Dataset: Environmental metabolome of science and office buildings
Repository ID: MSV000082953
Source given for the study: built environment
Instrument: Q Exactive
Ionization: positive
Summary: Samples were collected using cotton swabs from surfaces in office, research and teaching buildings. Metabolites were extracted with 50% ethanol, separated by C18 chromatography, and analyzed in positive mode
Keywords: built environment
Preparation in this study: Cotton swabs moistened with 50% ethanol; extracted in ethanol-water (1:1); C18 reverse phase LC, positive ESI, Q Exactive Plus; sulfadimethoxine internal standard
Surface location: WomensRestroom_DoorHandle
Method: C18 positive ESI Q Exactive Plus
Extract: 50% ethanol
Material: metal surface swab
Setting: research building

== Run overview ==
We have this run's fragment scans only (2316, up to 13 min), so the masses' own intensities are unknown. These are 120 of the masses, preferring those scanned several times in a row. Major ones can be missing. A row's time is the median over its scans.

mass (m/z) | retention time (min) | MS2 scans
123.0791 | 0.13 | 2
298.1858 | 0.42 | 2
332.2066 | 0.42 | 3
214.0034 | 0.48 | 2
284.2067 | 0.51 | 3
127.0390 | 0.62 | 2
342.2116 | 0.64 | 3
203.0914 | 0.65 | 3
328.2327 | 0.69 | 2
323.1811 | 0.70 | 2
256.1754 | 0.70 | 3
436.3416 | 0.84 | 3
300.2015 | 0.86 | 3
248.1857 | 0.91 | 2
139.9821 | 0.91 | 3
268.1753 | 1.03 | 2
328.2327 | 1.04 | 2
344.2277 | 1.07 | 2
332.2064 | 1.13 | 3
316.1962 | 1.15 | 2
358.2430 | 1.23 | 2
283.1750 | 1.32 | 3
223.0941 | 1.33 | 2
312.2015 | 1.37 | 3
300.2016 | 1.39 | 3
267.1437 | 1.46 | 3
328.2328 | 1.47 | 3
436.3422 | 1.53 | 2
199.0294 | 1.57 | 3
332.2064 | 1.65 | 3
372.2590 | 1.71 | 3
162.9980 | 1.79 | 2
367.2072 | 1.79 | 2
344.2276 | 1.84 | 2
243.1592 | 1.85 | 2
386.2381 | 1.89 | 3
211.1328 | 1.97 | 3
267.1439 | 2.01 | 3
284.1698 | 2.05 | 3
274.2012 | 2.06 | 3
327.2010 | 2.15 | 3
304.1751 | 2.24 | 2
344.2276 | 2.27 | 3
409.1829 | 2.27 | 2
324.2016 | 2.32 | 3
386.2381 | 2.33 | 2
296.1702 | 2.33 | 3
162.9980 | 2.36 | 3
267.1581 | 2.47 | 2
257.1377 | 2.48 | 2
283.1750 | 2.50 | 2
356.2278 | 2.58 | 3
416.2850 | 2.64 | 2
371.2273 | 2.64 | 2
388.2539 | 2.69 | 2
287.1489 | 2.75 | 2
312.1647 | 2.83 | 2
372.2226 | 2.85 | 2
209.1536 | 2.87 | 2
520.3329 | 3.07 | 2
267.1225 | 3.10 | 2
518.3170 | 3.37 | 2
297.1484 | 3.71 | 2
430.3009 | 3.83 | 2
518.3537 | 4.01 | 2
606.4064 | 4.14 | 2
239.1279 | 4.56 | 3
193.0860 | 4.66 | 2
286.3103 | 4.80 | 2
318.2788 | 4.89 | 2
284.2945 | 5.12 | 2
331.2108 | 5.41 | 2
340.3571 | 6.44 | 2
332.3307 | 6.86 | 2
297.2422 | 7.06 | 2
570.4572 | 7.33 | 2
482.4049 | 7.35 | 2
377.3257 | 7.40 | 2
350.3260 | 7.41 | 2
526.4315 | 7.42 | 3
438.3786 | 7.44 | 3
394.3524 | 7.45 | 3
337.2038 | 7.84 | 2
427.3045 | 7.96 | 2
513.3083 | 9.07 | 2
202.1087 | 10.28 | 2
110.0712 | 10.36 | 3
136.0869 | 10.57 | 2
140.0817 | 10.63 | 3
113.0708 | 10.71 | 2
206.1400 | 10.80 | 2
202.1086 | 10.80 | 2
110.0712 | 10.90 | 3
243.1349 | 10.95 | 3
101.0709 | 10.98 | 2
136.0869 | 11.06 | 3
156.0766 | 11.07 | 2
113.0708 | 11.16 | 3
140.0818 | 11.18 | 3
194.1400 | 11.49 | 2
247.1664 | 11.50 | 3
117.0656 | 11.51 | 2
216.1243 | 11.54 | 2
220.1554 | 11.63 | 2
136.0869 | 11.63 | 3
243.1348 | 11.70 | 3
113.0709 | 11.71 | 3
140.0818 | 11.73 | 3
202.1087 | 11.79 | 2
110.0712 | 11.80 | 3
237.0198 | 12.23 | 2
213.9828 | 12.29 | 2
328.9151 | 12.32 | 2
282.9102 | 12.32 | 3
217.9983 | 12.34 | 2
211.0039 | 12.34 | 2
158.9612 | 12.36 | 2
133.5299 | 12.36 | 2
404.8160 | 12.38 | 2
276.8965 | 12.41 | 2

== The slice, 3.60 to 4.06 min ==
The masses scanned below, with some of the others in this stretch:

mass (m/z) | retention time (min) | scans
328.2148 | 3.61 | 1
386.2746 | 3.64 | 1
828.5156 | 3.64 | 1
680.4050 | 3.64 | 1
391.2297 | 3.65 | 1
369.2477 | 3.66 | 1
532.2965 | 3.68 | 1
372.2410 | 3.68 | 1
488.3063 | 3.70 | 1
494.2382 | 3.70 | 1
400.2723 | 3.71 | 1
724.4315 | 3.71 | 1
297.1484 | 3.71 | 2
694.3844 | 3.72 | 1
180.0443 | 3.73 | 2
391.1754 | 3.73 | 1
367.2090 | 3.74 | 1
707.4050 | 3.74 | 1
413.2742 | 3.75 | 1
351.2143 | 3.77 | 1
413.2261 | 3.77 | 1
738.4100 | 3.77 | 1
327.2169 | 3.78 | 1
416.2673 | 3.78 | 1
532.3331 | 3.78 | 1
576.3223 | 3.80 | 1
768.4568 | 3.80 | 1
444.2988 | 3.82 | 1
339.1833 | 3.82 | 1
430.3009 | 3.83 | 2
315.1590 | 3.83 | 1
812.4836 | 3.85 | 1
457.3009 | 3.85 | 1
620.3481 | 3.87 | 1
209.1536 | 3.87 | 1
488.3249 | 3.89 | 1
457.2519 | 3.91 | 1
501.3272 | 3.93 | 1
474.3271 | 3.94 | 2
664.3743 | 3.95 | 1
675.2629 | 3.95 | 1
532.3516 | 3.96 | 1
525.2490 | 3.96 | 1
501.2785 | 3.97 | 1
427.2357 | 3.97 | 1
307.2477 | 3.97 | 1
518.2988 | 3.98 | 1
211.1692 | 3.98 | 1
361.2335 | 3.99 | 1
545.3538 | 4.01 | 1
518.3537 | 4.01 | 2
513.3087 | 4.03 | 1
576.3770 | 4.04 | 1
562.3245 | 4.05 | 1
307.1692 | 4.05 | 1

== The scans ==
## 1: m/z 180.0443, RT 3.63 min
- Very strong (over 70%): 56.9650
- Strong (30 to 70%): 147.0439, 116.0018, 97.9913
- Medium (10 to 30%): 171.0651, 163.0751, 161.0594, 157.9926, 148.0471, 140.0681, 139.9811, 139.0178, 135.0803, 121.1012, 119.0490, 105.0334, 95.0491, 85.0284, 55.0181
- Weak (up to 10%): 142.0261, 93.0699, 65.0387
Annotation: By mass alone: 85.0284 C4H5O2+, 55.0181 C3H3O+. Formula: undetermined. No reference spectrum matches.

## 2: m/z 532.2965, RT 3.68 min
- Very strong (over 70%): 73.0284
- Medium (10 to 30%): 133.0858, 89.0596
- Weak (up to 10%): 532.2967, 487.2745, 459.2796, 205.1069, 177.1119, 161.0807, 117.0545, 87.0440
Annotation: Ion formula probably C22H46NO13+. The call may need more than this one scan. Confidence 0.67.
Ranked candidates for C22H42O13 [M+NH4]+:
  O=C(O)CCC(=O)OCCOCCOCCOCCOCCOCCOCCOCCOCCO (in silico): 8%
  O=C(O)CCOCCOCCOCCOCCOCCOCCOCCOCCOCCC(=O)O: 6%
  none of these: 86%
Fragment ions:
  73.0284 = C3H5O2+
  89.0596 = C4H9O2+
  205.1069 = C9H17O5+
  532.2967 = C22H46NO13+ (precursor)

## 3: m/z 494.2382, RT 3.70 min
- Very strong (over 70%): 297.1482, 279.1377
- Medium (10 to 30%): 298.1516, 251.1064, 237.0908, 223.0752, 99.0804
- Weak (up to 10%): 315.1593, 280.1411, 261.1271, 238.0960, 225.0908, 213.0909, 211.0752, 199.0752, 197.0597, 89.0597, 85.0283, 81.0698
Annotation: C25H36NO9+; most likely C25H32O9 as [M+NH4]+. No structure assigned. Confidence 0.99.
Fragment ions:
  85.0283 = C4H5O2+
  99.0804 = C6H11O+
  199.0752 = C13H11O2+
  211.0752 = C14H11O2+
  213.0909 = C14H13O2+
  223.0752 = C15H11O2+
  225.0908 = C15H13O2+
  237.0908 = C16H13O2+
  251.1064 = C17H15O2+
  261.1271 = C19H17O+
  297.1482 = C19H21O3+

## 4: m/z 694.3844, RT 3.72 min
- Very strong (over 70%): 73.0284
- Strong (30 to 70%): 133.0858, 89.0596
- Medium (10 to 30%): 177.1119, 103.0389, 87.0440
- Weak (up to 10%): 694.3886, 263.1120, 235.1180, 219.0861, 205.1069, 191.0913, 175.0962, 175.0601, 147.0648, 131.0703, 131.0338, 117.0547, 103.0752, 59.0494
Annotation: C29H60NO17+; most likely C29H56O17 as [M+NH4]+. No structure assigned. Confidence 0.76. Likely class: Carboxylic acids and derivatives.
Ranked candidates for C29H56O17 [M+NH4]+:
  COC(=O)COCCOCCOCCOCCOCCOCCOCCOCCOCCOCCOCCOCCOCC(=O)O: 14%
  O=COCCOCCOCCOCCOCCOCCOCCOCCOCCOCCOCCOCCOCCOCC(=O)O (in silico): 7%
  none of these: 79%
Fragment ions:
  73.0284 = C3H5O2+
  87.0440 = C4H7O2+
  89.0596 = C4H9O2+
  103.0389 = C4H7O3+
  131.0338 = C5H7O4+
  131.0703 = C6H11O3+
  205.1069 = C9H17O5+
  219.0861 = C9H15O6+
  694.3886 = C29H60NO17+ (precursor)

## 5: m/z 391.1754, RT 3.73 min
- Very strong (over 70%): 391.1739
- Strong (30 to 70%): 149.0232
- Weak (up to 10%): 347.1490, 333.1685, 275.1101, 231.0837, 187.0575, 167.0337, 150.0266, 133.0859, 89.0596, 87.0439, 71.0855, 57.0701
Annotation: Formula candidates: C21H27O7+, score 0.66. Top candidate: [M+H]+ of C21H26O7. Under C21H27O7+: peaks explained: 333.1685 C19H25O5+, 167.0337 C8H7O4+, 149.0232 C8H5O3+, 89.0596 C4H9O2+, 71.0855 C5H11+, 57.0701 C4H9+. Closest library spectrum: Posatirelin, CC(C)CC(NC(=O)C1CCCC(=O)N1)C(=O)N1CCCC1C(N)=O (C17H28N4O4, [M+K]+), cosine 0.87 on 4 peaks; too weak to name it.

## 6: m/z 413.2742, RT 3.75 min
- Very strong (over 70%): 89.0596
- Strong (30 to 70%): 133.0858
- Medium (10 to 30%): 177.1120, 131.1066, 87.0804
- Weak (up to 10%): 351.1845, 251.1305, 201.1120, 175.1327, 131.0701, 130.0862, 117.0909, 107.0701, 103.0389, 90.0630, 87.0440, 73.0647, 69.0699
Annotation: C19H41O9+; most likely C19H40O9 as [M+H]+. No structure assigned. Confidence 0.98. Likely class: Organooxygen compounds.
Ranked candidates for C19H40O9 [M+H]+:
  CCCOCCOCCOCCOCCOCCOCCOCCOCCO: 11%
  CC(C)OCCOCCOCCOCCOCCOCCOCCOCCO: 4%
  none of these: 85%
Fragment ions:
  69.0699 = C5H9+
  73.0647 = C4H9O+
  87.0440 = C4H7O2+
  87.0804 = C5H11O+
  89.0596 = C4H9O2+
  103.0389 = C4H7O3+
  117.0909 = C6H13O2+
  131.1066 = C7H15O2+
  175.1327 = C9H19O3+
  201.1120 = C10H17O4+

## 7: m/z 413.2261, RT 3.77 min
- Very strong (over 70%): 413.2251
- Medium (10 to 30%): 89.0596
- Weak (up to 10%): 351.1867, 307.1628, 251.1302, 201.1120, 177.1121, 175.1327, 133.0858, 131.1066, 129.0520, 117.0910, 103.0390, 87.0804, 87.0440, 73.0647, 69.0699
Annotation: By mass alone: 131.1066 C7H15O2+, 103.0390 C4H7O3+, 89.0596 C4H9O2+, 87.0804 C5H11O+, 87.0440 C4H7O2+, 69.0699 C5H9+. Possible markers: 89.0596 (polyethylene glycol unit). Formula: undetermined. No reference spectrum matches.

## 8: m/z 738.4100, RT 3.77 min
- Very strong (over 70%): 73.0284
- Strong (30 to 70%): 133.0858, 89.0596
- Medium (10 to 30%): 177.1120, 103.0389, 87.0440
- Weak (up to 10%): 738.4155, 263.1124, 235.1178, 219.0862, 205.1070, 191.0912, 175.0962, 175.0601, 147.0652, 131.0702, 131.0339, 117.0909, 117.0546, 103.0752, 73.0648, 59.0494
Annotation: C31H64NO18+; most likely C31H60O18 as [M+NH4]+. No structure assigned. Confidence 0.81. Likely class: Carboxylic acids and derivatives.
Ranked candidates for C31H60O18 [M+NH4]+:
  COC(=O)COCCOCCOCCOCCOCCOCCOCCOCCOCCOCCOCCOCCOCCOCC(=O)O: 21%
  O=COCCOCCOCCOCCOCCOCCOCCOCCOCCOCCOCCOCCOCCOCCOCC(=O)O (in silico): 6%
  none of these: 73%
Fragment ions:
  73.0284 = C3H5O2+
  87.0440 = C4H7O2+
  89.0596 = C4H9O2+
  103.0389 = C4H7O3+
  131.0339 = C5H7O4+
  131.0702 = C6H11O3+
  205.1070 = C9H17O5+
  219.0862 = C9H15O6+
  738.4155 = C31H64NO18+ (precursor)

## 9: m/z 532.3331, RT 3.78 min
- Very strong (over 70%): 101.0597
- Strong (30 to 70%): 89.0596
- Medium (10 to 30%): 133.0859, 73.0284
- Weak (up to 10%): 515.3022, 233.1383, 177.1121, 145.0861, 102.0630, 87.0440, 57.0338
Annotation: C23H50NO12+; most likely C23H46O12 as [M+NH4]+. No structure assigned. Confidence 0.92.
Ranked candidates for C23H46O12 [M+NH4]+:
  COC(=O)CCCOCCOCCOCCOCCOCCOCCOCCOCCOCCO (in silico): 4%
  CCOC(=O)CCOCCOCCOCCOCCOCCOCCOCCOCCOCCO: 4%
  OCCOCCOCCOCCOCCOCCOCCOCCOCCOCCOCC1CO1: 3%
  none of these: 89%
Fragment ions:
  73.0284 = C3H5O2+
  87.0440 = C4H7O2+
  89.0596 = C4H9O2+
  101.0597 = C5H9O2+

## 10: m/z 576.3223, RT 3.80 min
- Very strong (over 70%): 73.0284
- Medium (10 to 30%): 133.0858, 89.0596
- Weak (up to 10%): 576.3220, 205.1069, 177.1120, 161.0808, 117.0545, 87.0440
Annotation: C24H50NO14+; most likely C24H46O14 as [M+NH4]+. No structure assigned. Confidence 0.76. Likely class: Carboxylic acids and derivatives.
Ranked candidates for C24H46O14 [M+NH4]+:
  O=COCCOCCOCCOCCOCCOCCOCCOCCOCCOCCOCCOC=O (in silico): 14%
  O=C(O)CCOCCOCCOCCOCCOCCOCCOCCOCCOCCOCCC(=O)O: 12%
  none of these: 74%
Fragment ions:
  73.0284 = C3H5O2+
  89.0596 = C4H9O2+
  205.1069 = C9H17O5+
  576.3220 = C24H50NO14+ (precursor)

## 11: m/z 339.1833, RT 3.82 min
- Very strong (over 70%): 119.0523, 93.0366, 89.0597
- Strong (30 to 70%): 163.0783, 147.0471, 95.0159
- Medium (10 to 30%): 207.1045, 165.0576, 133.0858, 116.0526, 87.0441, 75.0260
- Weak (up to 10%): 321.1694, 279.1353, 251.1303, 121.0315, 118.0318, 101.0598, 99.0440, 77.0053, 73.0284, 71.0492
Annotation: Ion formula probably C15H31O6S+. Confidence 0.60.
Ranked candidates for C15H30O6S [M+H]+:
  CC(C)(C)CCS(=O)(=O)CC1COCCOCCOCCO1: 10%
  none of these: 90%
Fragment ions:
  71.0492 = C4H7O+
  73.0284 = C3H5O2+
  75.0260 = C3H7S+
  77.0053 = C2H5OS+
  87.0441 = C4H7O2+
  89.0597 = C4H9O2+
  93.0366 = C3H9OS+
  95.0159 = C2H7O2S+
  99.0440 = C5H7O2+
  101.0598 = C5H9O2+
  119.0523 = C5H11OS+
  121.0315 = C4H9O2S+
  147.0471 = C6H11O2S+
  163.0783 = C7H15O2S+
  165.0576 = C6H13O3S+
  207.1045 = C9H19O3S+
  251.1303 = C11H23O4S+ (C4H8O2 lost)

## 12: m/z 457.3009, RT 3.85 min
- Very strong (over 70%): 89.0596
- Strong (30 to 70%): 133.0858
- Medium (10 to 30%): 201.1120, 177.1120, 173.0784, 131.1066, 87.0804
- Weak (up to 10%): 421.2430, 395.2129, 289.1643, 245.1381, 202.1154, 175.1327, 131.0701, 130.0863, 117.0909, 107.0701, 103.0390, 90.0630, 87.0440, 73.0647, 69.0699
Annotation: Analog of undecaethylene glycol (OCCOCCOCCOCCOCCOCCOCCOCCOCCOCCOCCO); mass difference -46.0055, -CH2O2. So [M+H]+ of C21H44O10. The formula is firmer than the structure.
Fragment ions:
  87.0440 = C4H7O2+
  87.0804 = C5H11O+
  89.0596 = C4H9O2+
  107.0701 = C4H11O3+
  117.0909 = C6H13O2+
  131.0701 = C6H11O3+
  131.1066 = C7H15O2+
  175.1327 = C9H19O3+

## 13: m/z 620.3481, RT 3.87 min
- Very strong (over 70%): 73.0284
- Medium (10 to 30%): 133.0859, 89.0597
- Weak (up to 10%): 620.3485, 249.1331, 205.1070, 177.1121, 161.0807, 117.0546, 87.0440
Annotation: C26H54NO15+; most likely C26H50O15 as [M+NH4]+. No structure assigned. Confidence 0.85. Likely class: Carboxylic acids and derivatives.
Ranked candidates for C26H50O15 [M+NH4]+:
  O=C(O)CCOCCOCCOCCOCCOCCOCCOCCOCCOCCOCCOCCC(=O)O: 47%
  none of these: 53%
Fragment ions:
  73.0284 = C3H5O2+
  89.0597 = C4H9O2+
  205.1070 = C9H17O5+
  620.3485 = C26H54NO15+ (precursor)

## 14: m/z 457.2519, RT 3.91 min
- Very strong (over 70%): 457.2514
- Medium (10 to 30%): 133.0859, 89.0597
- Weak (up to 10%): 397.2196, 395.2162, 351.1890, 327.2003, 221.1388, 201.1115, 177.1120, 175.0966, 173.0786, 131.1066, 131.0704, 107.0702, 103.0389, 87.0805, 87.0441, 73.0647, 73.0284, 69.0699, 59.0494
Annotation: By mass alone: 131.1066 C7H15O2+, 131.0704 C6H11O3+, 103.0389 C4H7O3+, 89.0597 C4H9O2+, 87.0805 C5H11O+, 87.0441 C4H7O2+, 73.0284 C3H5O2+, 69.0699 C5H9+, 59.0494 C3H7O+. Possible markers: 89.0597 (polyethylene glycol unit). Formula: undetermined. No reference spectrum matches.

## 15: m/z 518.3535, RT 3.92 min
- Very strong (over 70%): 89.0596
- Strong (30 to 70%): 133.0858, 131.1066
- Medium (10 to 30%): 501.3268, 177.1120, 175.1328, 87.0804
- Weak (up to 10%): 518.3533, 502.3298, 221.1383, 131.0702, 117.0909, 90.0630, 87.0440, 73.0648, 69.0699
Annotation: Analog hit: dodecaethylene glycol | OCCOCCOCCOCCOCCOCCOCCOCCOCCOCCOCCOCCO | [M+NH4]+ | delta -46.0055 | -CH2O2. Likely C23H48O11, observed as [M+NH4]+. The scaffold is a hypothesis.
Fragment ions:
  73.0648 = C4H9O+
  87.0440 = C4H7O2+
  87.0804 = C5H11O+
  89.0596 = C4H9O2+
  117.0909 = C6H13O2+
  131.0702 = C6H11O3+
  131.1066 = C7H15O2+
  175.1328 = C9H19O3+
  221.1383 = C10H21O5+
  501.3268 = C23H49O11+ (NH3 lost)
  518.3533 = C23H52NO11+ (precursor)

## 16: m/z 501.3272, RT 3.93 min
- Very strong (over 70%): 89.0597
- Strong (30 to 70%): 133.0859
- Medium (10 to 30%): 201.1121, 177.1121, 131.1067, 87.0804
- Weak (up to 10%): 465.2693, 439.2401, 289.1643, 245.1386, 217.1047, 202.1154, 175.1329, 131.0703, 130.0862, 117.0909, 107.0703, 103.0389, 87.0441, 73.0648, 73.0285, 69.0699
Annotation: Comes out with scan 15, and together they fit one molecule, C23H48O11, as [M+NH4]+ there and [M+H]+ here. That would make the ion C23H49O11+.
Fragment ions:
  69.0699 = C5H9+
  73.0648 = C4H9O+
  87.0441 = C4H7O2+
  87.0804 = C5H11O+
  89.0597 = C4H9O2+
  103.0389 = C4H7O3+
  117.0909 = C6H13O2+
  131.1067 = C7H15O2+
  175.1329 = C9H19O3+
  201.1121 = C10H17O4+

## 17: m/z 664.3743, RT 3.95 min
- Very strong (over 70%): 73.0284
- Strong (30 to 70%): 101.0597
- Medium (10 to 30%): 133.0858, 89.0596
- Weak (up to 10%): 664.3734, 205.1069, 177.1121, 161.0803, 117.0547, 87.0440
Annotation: C28H58NO16+; most likely C28H54O16 as [M+NH4]+. No structure assigned. Confidence 0.81. Likely class: Carboxylic acids and derivatives.
Ranked candidates for C28H54O16 [M+NH4]+:
  O=C(O)CCOCCOCCOCCOCCOCCOCCOCCOCCOCCOCCOCCOCCC(=O)O: 28%
  O=COCCOCCOCCOCCOCCOCCOCCOCCOCCOCCOCCOCCOCCOC=O (in silico): 6%
  none of these: 66%
Fragment ions:
  73.0284 = C3H5O2+
  87.0440 = C4H7O2+
  89.0596 = C4H9O2+
  101.0597 = C5H9O2+
  205.1069 = C9H17O5+
  664.3734 = C28H58NO16+ (precursor)

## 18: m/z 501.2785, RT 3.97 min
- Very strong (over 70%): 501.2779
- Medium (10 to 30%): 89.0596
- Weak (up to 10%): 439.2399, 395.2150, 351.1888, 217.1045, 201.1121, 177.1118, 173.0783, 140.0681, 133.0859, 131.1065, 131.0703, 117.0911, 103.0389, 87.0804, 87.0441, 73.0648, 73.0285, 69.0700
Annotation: By mass alone: 131.1065 C7H15O2+, 131.0703 C6H11O3+, 117.0911 C6H13O2+, 103.0389 C4H7O3+, 89.0596 C4H9O2+, 87.0804 C5H11O+, 87.0441 C4H7O2+, 73.0648 C4H9O+, 73.0285 C3H5O2+, 69.0700 C5H9+. Possible markers: 89.0596 (polyethylene glycol unit). Formula: undetermined. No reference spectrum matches.

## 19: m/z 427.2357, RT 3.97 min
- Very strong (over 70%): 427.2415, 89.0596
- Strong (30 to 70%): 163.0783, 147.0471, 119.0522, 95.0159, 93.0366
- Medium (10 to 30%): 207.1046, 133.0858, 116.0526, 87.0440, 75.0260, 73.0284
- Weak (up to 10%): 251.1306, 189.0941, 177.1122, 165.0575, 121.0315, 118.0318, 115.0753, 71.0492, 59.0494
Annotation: By mass alone: 115.0753 C6H11O2+, 89.0596 C4H9O2+, 87.0440 C4H7O2+, 73.0284 C3H5O2+, 71.0492 C4H7O+, 59.0494 C3H7O+. Possible markers: 89.0596 (polyethylene glycol unit). Formula candidates: C19H39O8S+, score 0.50. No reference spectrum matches.

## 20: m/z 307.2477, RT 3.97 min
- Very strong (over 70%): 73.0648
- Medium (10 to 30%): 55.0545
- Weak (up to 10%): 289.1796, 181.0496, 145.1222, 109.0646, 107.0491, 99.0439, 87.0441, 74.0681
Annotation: Composition C16H35O5+; not identified further. Confidence 0.92.
Ranked candidates for C16H34O5 [M+H]+:
  4-[4-[4-(4-hydroxybutoxy)butoxy]butoxy]butan-1-ol, OCCCCOCCCCOCCCCOCCCCO: 12%
  none of these: 88%
Fragment ions:
  55.0545 = C4H7+
  73.0648 = C4H9O+
  87.0441 = C4H7O2+
  145.1222 = C8H17O2+

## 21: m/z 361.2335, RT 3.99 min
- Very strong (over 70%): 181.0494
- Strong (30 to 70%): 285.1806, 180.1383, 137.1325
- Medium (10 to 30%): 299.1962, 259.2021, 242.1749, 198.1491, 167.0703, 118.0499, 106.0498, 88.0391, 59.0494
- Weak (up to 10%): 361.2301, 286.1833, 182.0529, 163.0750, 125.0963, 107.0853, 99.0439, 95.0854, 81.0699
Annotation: By mass alone: 167.0703 C9H11O3+, 137.1325 C10H17+, 125.0963 C8H13O+, 118.0499 C4H8NO3+, 107.0853 C8H11+, 106.0498 C3H8NO3+, 99.0439 C5H7O2+, 95.0854 C7H11+, 88.0391 C3H6NO2+, 81.0699 C6H9+, 59.0494 C3H7O+. Formula: undetermined. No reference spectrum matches.

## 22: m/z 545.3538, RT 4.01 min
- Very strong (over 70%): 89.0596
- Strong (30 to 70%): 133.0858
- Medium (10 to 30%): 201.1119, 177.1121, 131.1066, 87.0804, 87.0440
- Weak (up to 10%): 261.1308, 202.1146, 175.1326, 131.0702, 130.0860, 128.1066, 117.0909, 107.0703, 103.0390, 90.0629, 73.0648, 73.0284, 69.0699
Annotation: Composition C25H53O12+; not identified further. Confidence 0.99. Likely class: Organooxygen compounds.
Fragment ions:
  69.0699 = C5H9+
  73.0648 = C4H9O+
  87.0440 = C4H7O2+
  87.0804 = C5H11O+
  89.0596 = C4H9O2+
  103.0390 = C4H7O3+
  117.0909 = C6H13O2+
  131.1066 = C7H15O2+
  175.1326 = C9H19O3+
  201.1119 = C10H17O4+

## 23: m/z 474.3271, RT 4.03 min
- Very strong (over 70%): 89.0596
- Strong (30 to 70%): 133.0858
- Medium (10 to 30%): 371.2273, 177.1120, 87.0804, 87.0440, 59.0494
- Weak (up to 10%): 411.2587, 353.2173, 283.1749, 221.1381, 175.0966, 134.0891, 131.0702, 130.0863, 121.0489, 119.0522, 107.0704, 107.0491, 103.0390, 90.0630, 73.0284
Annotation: Comes out with scan 12, and together they fit one molecule, C21H44O10, as [M+H]+ there and [M+NH4]+ here. So this ion is probably C21H48NO10+.
Ranked candidates for C21H44O10 [M+NH4]+:
  CCCOCCOCCOCCOCCOCCOCCOCCOCCOCCO: 10%
  CC(O)COC(C)COC(C)COCCOCCOCCOCCOCCOCCO (in silico): 8%
  CC(CO)OCC(C)OCC(C)OCCOCCOCCOCCOCCOCCO (in silico): 7%
  CC(C)OCCOCCOCCOCCOCCOCCOCCOCCOCCO: 3%
  none of these: 72%
Fragment ions:
  59.0494 = C3H7O+
  73.0284 = C3H5O2+
  87.0440 = C4H7O2+
  87.0804 = C5H11O+
  89.0596 = C4H9O2+
  103.0390 = C4H7O3+
  131.0702 = C6H11O3+
  175.0966 = C8H15O4+
  371.2273 = C16H35O9+

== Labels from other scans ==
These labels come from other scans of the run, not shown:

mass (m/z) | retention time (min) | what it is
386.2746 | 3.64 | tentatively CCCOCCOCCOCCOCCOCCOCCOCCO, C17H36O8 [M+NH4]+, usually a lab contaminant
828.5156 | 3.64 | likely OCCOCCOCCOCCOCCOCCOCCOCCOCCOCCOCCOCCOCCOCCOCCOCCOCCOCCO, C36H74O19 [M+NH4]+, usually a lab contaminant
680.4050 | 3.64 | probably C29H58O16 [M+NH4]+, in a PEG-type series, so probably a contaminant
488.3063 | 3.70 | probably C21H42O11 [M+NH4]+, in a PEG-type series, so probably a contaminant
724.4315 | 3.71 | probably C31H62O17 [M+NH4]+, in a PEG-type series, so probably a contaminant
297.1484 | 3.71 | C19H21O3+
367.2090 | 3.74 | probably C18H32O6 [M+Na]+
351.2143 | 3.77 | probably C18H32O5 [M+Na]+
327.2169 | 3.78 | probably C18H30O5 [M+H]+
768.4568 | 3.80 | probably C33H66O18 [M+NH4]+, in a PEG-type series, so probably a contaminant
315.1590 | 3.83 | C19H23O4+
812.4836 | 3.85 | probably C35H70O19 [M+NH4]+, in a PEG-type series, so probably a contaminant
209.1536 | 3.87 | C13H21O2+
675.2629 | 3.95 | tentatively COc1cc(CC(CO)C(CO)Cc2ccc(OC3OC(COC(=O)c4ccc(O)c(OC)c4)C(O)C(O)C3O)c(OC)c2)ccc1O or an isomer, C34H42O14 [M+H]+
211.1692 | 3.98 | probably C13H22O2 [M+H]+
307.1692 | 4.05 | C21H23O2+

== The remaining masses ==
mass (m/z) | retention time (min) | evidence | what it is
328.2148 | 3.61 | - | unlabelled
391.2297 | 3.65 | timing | probably [M+Na]+ of the molecule that gives 386.2746 (tentatively CCCOCCOCCOCCOCCOCCOCCOCCO), usually a lab contaminant
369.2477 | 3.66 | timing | probably [M+H]+ of the molecule that gives 386.2746 (tentatively CCCOCCOCCOCCOCCOCCOCCOCCO), usually a lab contaminant
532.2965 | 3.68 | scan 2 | tentatively C22H46NO13+, in a PEG-type series, so probably a contaminant
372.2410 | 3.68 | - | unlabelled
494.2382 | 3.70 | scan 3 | probably C25H32O9 [M+NH4]+
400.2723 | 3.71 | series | likely an ethoxylated polymer, in a series 44.026 Da apart in neutral mass
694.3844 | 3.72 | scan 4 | probably C29H56O17 [M+NH4]+, in a PEG-type series, so probably a contaminant
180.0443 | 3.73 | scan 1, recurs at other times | unlabelled (perhaps background, or a peak's tail)
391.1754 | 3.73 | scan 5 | unlabelled
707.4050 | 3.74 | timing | probably [M+H]+ of the molecule that gives 724.4315 (C31H62O17), in a PEG-type series, so probably a contaminant
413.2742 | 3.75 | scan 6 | probably C19H40O9 [M+H]+, in a PEG-type series, so probably a contaminant
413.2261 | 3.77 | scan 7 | unlabelled
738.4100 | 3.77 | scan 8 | probably C31H60O18 [M+NH4]+, in a PEG-type series, so probably a contaminant
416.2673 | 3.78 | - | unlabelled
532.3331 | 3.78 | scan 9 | probably C23H46O12 [M+NH4]+, in a PEG-type series, so probably a contaminant
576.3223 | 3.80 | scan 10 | probably C24H46O14 [M+NH4]+, in a PEG-type series, so probably a contaminant
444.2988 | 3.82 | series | likely an ethoxylated polymer, in a series 44.026 Da apart in neutral mass
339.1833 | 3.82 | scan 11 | tentatively C15H31O6S+
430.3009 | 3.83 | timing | probably [M+NH4]+ of the molecule that gives 413.2742 (C19H40O9), in a PEG-type series, so probably a contaminant
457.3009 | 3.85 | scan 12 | probably C21H44O10 [M+H]+, in a PEG-type series, so probably a contaminant
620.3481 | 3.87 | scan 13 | probably C26H50O15 [M+NH4]+, in a PEG-type series, so probably a contaminant
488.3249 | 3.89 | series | likely an ethoxylated polymer, in a series 44.026 Da apart in neutral mass
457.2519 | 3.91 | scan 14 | unlabelled
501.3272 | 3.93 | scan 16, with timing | probably [M+H]+ of the molecule that gives 518.3537 (C23H48O11), in a PEG-type series, so probably a contaminant
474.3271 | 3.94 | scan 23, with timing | probably [M+NH4]+ of the molecule that gives 457.3009 (C21H44O10), in a PEG-type series, so probably a contaminant
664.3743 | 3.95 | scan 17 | probably C28H54O16 [M+NH4]+, in a PEG-type series, so probably a contaminant
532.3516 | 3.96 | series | likely an ethoxylated polymer, in a series 44.026 Da apart in neutral mass
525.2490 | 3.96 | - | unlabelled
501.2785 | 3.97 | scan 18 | unlabelled
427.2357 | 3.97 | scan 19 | unlabelled
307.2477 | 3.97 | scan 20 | C16H35O5+
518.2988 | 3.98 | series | likely an ethoxylated polymer, in a series 44.026 Da apart in neutral mass
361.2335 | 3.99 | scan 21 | unlabelled
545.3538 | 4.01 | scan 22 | C25H53O12+, in a PEG-type series, so probably a contaminant
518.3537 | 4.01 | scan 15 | probably C23H48O11 [M+NH4]+, in a PEG-type series, so probably a contaminant
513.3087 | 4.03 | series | likely an ethoxylated polymer, in a series 44.026 Da apart in neutral mass
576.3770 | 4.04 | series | likely an ethoxylated polymer, in a series 44.026 Da apart in neutral mass
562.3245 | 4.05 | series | likely an ethoxylated polymer, in a series 44.026 Da apart in neutral mass

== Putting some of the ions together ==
- At 3.64 min, 3 masses probably come from one molecule, tentatively CCCOCCOCCOCCOCCOCCOCCOCCO (C17H36O8), usually a lab contaminant: 386.2746 [M+NH4]+, 369.2477 [M+H]+ and 391.2297 [M+Na]+.
- At 3.71 min, 2 masses probably come from one molecule, C31H62O17, in a PEG-type series, so probably a contaminant: 724.4315 [M+NH4]+ and 707.4050 [M+H]+.
- At 3.75 min, 2 masses probably come from one molecule, C19H40O9, in a PEG-type series, so probably a contaminant: 413.2742 [M+H]+ and 430.3009 [M+NH4]+.
- At 3.85 min, 2 masses probably come from one molecule, C21H44O10, in a PEG-type series, so probably a contaminant: 457.3009 [M+H]+ and 474.3271 [M+NH4]+.
- At 4.01 min, 2 masses probably come from one molecule, C23H48O11, in a PEG-type series, so probably a contaminant: 518.3537 [M+NH4]+ and 501.3272 [M+H]+.